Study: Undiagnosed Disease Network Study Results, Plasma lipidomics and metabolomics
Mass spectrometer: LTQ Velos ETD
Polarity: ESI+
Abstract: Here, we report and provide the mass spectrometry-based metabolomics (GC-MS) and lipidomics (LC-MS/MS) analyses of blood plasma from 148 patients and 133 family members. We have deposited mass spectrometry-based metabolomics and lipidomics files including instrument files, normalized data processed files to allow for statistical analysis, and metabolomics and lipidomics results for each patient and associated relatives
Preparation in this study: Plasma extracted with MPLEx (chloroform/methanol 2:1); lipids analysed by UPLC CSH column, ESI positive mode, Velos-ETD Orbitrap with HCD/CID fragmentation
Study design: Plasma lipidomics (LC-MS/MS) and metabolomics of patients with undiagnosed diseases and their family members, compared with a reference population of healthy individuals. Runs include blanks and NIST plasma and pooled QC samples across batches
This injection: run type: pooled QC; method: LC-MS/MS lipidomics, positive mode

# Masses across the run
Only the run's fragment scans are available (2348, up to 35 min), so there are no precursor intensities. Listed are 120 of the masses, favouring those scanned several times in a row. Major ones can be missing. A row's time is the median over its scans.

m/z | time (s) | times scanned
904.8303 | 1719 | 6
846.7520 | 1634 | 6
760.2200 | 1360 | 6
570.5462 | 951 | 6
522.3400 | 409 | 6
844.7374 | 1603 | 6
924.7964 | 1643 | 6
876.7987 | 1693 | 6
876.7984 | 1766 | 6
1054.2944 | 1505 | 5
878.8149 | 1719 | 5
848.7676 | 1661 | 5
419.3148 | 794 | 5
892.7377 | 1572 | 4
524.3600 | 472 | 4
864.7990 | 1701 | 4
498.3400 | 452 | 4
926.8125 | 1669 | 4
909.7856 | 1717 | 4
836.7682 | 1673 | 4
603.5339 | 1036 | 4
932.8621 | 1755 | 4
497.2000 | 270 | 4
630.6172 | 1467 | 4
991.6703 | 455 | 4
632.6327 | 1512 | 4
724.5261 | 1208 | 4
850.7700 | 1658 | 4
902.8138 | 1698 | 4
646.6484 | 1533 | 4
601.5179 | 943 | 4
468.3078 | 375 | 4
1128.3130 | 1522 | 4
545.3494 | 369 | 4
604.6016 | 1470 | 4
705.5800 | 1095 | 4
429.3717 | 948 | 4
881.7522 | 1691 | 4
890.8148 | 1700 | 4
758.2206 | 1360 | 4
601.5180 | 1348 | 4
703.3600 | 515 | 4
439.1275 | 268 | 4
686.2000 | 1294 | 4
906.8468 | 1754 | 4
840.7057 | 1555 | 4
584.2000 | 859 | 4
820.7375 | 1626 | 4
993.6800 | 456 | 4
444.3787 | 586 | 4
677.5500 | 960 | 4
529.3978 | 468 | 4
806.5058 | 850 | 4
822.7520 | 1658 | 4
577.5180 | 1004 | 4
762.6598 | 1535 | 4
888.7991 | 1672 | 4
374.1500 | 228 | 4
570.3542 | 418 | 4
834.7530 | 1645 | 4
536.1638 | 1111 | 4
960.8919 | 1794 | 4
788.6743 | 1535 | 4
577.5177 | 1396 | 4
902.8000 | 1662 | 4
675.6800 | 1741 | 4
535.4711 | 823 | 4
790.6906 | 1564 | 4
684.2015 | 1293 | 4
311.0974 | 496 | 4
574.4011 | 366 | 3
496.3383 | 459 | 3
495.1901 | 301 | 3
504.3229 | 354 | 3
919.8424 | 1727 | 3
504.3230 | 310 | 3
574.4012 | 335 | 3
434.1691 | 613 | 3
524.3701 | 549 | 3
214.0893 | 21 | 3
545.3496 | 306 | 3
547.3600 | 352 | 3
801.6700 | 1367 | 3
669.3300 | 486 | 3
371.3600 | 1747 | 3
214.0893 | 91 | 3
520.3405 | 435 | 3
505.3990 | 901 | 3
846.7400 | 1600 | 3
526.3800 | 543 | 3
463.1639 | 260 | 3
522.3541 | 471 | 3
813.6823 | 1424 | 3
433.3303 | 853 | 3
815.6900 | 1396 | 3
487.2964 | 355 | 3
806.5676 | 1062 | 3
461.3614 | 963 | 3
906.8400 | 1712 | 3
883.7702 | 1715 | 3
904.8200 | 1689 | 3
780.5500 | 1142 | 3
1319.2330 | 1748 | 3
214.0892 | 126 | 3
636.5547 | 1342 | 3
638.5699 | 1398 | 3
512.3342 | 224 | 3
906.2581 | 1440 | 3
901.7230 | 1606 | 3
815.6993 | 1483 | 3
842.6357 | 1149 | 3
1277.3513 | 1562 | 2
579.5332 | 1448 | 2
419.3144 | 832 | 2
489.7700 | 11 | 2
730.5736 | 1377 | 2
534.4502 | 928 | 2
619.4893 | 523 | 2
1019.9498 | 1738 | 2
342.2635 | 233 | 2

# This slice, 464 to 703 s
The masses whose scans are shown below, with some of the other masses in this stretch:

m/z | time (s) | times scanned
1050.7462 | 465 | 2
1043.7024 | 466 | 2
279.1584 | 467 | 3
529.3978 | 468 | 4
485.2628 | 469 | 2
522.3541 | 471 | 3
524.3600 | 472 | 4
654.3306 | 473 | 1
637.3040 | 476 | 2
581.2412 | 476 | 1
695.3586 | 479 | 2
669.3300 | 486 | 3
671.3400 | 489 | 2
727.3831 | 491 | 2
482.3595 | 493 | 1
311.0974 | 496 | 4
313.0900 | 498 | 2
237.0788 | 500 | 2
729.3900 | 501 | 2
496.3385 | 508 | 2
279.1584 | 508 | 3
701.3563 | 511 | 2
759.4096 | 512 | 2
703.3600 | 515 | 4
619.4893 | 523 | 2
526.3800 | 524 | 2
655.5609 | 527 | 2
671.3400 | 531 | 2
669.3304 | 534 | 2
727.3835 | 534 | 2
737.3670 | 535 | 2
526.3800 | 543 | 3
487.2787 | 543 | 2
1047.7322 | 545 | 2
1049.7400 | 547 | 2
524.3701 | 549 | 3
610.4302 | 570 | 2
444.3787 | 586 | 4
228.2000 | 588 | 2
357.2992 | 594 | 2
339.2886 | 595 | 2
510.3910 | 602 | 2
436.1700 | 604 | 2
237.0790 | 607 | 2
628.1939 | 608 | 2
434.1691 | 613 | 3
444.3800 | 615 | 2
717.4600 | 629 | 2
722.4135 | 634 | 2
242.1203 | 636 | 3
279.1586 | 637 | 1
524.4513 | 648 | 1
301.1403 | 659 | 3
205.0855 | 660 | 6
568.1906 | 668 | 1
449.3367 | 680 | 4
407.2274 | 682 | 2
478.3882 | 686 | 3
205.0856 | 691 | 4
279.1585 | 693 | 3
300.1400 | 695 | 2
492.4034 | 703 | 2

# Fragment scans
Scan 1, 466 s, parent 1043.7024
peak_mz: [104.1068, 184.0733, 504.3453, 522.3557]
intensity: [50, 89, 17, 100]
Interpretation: Composition C52H105N2O14P2+; not identified further. Confidence 0.99. Likely class: Glycerophospholipids.
Assigned peaks: m/z 104.1068 C5H14NO+; m/z 184.0733 C5H15NO4P+

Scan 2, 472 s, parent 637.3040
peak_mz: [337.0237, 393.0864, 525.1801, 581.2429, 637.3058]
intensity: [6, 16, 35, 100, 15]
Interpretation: Best ion formula, uncertain: C33H51O8P2+. This ion alone may not settle the call. Confidence 0.69.
Assigned peaks: m/z 337.0237 C11H15O8P2+; m/z 393.0864 C15H23O8P2+; m/z 525.1801 C25H35O8P2+; m/z 581.2429 C29H43O8P2+; m/z 637.3058 precursor

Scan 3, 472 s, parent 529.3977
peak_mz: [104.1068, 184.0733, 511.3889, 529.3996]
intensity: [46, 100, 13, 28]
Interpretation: Precursor loses H2O to 511.3889. Formula candidates: C32H53N2O4+, score 0.78. The first would be C32H52N2O4 as [M+H]+. Under C32H53N2O4+: assigned product ions: 511.3889 C32H51N2O3+, 104.1068 C5H14NO+. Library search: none.

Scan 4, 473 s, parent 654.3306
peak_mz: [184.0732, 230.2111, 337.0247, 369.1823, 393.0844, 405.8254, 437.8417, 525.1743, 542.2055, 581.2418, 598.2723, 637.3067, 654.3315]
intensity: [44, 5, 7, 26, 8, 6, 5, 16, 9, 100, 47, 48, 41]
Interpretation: Best ion formula, uncertain: C33H54NO8P2+. A better scan would help confirm this. Confidence 0.74.
Assigned peaks: m/z 184.0732 C5H15NO4P+; m/z 230.2111 C13H28NO2+; m/z 337.0247 C18H10O5P+; m/z 369.1823 C19H30O5P+; m/z 542.2055 C25H38NO8P2+; m/z 581.2418 C29H43O8P2+; m/z 637.3067 C33H51O8P2+; m/z 654.3315 precursor

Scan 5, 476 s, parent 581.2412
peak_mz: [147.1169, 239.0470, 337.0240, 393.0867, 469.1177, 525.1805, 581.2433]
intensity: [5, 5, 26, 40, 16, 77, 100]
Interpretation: Precursor loses C4H8 to 525.1805. By mass alone: 147.1169 C11H15+. Formula candidates: C29H43O8P2+, score 0.27. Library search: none.

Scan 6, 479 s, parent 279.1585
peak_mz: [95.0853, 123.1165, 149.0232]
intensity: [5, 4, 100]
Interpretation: Tentatively Dibutyl phthalate, CCCCOC(=O)c1ccccc1C(=O)OCCCC or a related isomer (C16H22O4, [M+H]+). Confidence 0.51. Likely class: Benzene and substituted derivatives.
Assigned peaks: m/z 95.0853 C7H11+; m/z 123.1165 C9H15+; m/z 149.0232 C8H5O3+

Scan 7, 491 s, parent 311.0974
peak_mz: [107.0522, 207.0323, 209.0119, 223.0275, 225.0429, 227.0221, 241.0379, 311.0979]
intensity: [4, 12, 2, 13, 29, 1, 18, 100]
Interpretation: Likely siloxane background ion. Confidence 0.95.

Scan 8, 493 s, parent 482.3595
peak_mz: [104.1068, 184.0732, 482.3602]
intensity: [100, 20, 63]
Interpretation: Probably LPC O-16:0, C24H52NO6P, as [M+H]+. Confidence 0.84.
Assigned peaks: m/z 104.1068 C5H14NO+; m/z 184.0732 C5H15NO4P+; m/z 482.3602 precursor

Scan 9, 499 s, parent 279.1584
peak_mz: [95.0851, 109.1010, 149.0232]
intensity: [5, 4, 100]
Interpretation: Tentatively Dibutyl phthalate, CCCCOC(=O)c1ccccc1C(=O)OCCCC or a related isomer (C16H22O4, [M+H]+). Confidence 0.52. Likely class: Benzene and substituted derivatives.
Assigned peaks: m/z 95.0851 C7H11+; m/z 109.1010 C8H13+; m/z 149.0232 C8H5O3+

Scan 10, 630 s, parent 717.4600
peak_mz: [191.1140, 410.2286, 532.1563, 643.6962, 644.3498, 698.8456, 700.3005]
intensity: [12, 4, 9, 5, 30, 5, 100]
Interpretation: Best ion formula, uncertain: C42H61N4O6+. A better scan would help confirm this. Some main peaks are unassigned, so the spectrum may be mixed.

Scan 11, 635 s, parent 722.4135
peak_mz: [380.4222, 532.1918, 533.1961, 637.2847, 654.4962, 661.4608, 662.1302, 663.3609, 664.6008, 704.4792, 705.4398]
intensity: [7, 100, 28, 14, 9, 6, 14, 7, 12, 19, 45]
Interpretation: Best ion formula, uncertain: C42H57N3NaO6+. A better scan would help confirm this. Some main peaks are unassigned, so the spectrum may be mixed.

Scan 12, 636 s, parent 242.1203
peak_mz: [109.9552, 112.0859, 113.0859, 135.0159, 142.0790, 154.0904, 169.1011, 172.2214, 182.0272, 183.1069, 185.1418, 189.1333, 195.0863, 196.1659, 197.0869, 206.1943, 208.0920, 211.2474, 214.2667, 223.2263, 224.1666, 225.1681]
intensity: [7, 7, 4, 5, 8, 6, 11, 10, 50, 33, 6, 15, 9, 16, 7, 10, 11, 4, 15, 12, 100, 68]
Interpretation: Best ion formula, uncertain: C12H20NO2S+. A better scan would help confirm this. Some main peaks are unassigned, so the spectrum may be mixed.

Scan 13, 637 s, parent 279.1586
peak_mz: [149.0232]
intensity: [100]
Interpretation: Tentatively Dibutyl phthalate, CCCCOC(=O)c1ccccc1C(=O)OCCCC or a related isomer (C16H22O4, [M+H]+). Confidence 0.52. Likely class: Benzene and substituted derivatives.
Assigned peaks: m/z 149.0232 C8H5O3+

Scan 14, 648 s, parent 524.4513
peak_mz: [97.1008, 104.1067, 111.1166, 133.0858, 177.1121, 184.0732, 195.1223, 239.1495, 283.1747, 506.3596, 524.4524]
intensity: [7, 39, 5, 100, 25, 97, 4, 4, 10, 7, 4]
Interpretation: By mass alone: 133.0858 C6H13O3+, 111.1166 C8H15+, 104.1067 C5H14NO+, 97.1008 C7H13+. No formula scored well. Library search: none.

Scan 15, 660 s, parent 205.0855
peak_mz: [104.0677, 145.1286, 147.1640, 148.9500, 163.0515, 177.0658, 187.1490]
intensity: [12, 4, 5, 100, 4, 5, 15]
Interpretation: Best ion formula, uncertain: C12H13O3+. A better scan would help confirm this. Some main peaks are unassigned, so the spectrum may be mixed.

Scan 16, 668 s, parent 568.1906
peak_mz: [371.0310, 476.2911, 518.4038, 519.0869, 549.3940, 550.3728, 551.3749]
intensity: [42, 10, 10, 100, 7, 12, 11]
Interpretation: Likely siloxane background ion. A better scan would help confirm this. Confidence 0.93.

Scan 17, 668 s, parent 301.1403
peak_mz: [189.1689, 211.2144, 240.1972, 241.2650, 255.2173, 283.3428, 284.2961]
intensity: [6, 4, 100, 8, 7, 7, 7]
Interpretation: Composition C16H22NaO4+; not identified further. This ion alone may not settle the call.

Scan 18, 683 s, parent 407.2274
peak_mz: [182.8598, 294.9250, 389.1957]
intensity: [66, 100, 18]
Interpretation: Composition C20H39O4S2+; not identified further. A better scan would help confirm this. Some main peaks are unassigned, so the spectrum may be mixed.

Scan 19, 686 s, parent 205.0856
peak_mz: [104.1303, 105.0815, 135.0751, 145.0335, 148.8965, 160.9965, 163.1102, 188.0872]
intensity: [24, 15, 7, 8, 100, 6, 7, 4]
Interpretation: Best ion formula, uncertain: C12H13O3+. A better scan would help confirm this. Some main peaks are unassigned, so the spectrum may be mixed.

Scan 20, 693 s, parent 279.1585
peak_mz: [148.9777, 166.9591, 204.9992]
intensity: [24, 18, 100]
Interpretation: Best ion formula, uncertain: C16H23O4+. Some main peaks are unassigned, so the spectrum may be mixed.

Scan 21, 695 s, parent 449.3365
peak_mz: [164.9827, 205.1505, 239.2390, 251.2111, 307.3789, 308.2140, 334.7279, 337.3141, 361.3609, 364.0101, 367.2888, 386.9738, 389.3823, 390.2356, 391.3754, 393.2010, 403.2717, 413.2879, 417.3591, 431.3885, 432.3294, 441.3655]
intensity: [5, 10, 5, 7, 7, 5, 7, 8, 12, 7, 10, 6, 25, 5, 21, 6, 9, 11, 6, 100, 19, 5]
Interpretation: Best ion formula, uncertain: C26H45N2O4+. A better scan would help confirm this. Some main peaks are unassigned, so the spectrum may be mixed.

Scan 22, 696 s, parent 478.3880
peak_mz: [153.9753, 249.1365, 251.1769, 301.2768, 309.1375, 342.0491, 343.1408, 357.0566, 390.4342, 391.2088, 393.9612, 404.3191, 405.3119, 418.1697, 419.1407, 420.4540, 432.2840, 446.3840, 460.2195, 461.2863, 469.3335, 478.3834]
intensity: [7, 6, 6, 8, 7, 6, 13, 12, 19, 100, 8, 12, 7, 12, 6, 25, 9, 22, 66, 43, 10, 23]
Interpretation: Best ion formula, uncertain: C29H52NO4+. A better scan would help confirm this. Some main peaks are unassigned, so the spectrum may be mixed.

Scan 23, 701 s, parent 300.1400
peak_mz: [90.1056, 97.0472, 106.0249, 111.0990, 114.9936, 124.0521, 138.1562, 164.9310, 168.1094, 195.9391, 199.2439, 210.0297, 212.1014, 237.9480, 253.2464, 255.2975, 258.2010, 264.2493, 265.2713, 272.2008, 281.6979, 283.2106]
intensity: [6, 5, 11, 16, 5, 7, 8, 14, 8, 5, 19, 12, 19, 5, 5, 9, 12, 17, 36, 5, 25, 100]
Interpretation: Best ion formula, uncertain: C10H18N7O4+. A better scan would help confirm this.

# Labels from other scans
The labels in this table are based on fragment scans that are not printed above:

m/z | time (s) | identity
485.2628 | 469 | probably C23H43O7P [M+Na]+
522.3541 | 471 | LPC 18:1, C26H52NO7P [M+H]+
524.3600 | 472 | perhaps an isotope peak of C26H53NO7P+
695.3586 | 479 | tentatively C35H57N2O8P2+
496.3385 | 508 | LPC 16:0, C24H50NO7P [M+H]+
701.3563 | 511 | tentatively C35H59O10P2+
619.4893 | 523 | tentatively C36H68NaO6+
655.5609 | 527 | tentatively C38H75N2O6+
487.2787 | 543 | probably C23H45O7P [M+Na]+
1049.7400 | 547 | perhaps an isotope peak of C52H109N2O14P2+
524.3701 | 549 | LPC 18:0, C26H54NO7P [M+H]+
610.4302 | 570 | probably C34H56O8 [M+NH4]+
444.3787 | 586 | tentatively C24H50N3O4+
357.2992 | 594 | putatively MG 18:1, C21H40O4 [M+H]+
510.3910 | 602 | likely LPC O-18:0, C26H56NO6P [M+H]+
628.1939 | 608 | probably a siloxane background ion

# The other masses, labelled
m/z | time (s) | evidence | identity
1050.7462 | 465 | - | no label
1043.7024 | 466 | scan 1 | C52H105N2O14P2+
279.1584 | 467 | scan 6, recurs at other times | tentatively Dibutyl phthalate or an isomer, C16H22O4 [M+H]+, usually a lab contaminant (perhaps background, or a peak's tail)
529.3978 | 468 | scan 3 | no label
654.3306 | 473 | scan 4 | tentatively C33H54NO8P2+
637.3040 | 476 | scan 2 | tentatively C33H51O8P2+
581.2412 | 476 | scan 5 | no label
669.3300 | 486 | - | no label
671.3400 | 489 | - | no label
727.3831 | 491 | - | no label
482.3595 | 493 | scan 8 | likely LPC O-16:0, C24H52NO6P [M+H]+
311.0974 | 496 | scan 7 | probably a siloxane background ion
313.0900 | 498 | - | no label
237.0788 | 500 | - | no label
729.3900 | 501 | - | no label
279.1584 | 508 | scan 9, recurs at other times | tentatively Dibutyl phthalate or an isomer, C16H22O4 [M+H]+, usually a lab contaminant (perhaps background, or a peak's tail)
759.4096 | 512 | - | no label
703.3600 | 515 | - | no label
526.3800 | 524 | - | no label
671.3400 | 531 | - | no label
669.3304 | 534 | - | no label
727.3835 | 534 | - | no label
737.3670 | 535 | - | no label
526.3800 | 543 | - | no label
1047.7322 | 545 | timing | probably [2M+H]+ of the molecule that gives 524.3701 (LPC 18:0)
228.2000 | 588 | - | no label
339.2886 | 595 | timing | probably [M+H-H2O]+ of the molecule that gives 357.2992 (putatively MG 18:1)
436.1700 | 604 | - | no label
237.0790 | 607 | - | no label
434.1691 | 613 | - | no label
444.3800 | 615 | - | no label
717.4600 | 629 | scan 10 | tentatively C42H61N4O6+ (the spectrum may be mixed)
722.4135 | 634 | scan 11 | tentatively C42H57N3NaO6+ (the spectrum may be mixed)
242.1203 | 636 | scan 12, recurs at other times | tentatively C12H20NO2S+ (the spectrum may be mixed) (perhaps background, or a peak's tail)
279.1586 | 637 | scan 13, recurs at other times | tentatively Dibutyl phthalate or an isomer, C16H22O4 [M+H]+, usually a lab contaminant (perhaps background, or a peak's tail)
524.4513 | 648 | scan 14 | no label
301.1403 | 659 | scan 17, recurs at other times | probably C16H22NaO4+ (perhaps background, or a peak's tail)
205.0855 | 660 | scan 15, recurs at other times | tentatively C12H13O3+ (the spectrum may be mixed) (perhaps background, or a peak's tail)
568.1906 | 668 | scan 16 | probably a siloxane background ion
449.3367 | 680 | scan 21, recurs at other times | tentatively C26H45N2O4+ (the spectrum may be mixed) (perhaps background, or a peak's tail)
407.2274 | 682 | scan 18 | probably C20H39O4S2+ (the spectrum may be mixed)
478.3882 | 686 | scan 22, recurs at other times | tentatively C29H52NO4+ (the spectrum may be mixed) (perhaps background, or a peak's tail)
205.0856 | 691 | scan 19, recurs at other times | tentatively C12H13O3+ (the spectrum may be mixed) (perhaps background, or a peak's tail)
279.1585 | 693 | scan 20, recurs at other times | tentatively C16H23O4+ (the spectrum may be mixed) (perhaps background, or a peak's tail)
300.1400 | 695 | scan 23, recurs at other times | tentatively C10H18N7O4+ (perhaps background, or a peak's tail)
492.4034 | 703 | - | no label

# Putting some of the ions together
- At 549 s, 2 masses probably come from one molecule, LPC 18:0 (C26H54NO7P): 524.3701 [M+H]+ and 1047.7322 [2M+H]+.
- At 594 s, 2 masses probably come from one molecule, putatively MG 18:1 (C21H40O4): 357.2992 [M+H]+ and 339.2886 [M+H-H2O]+.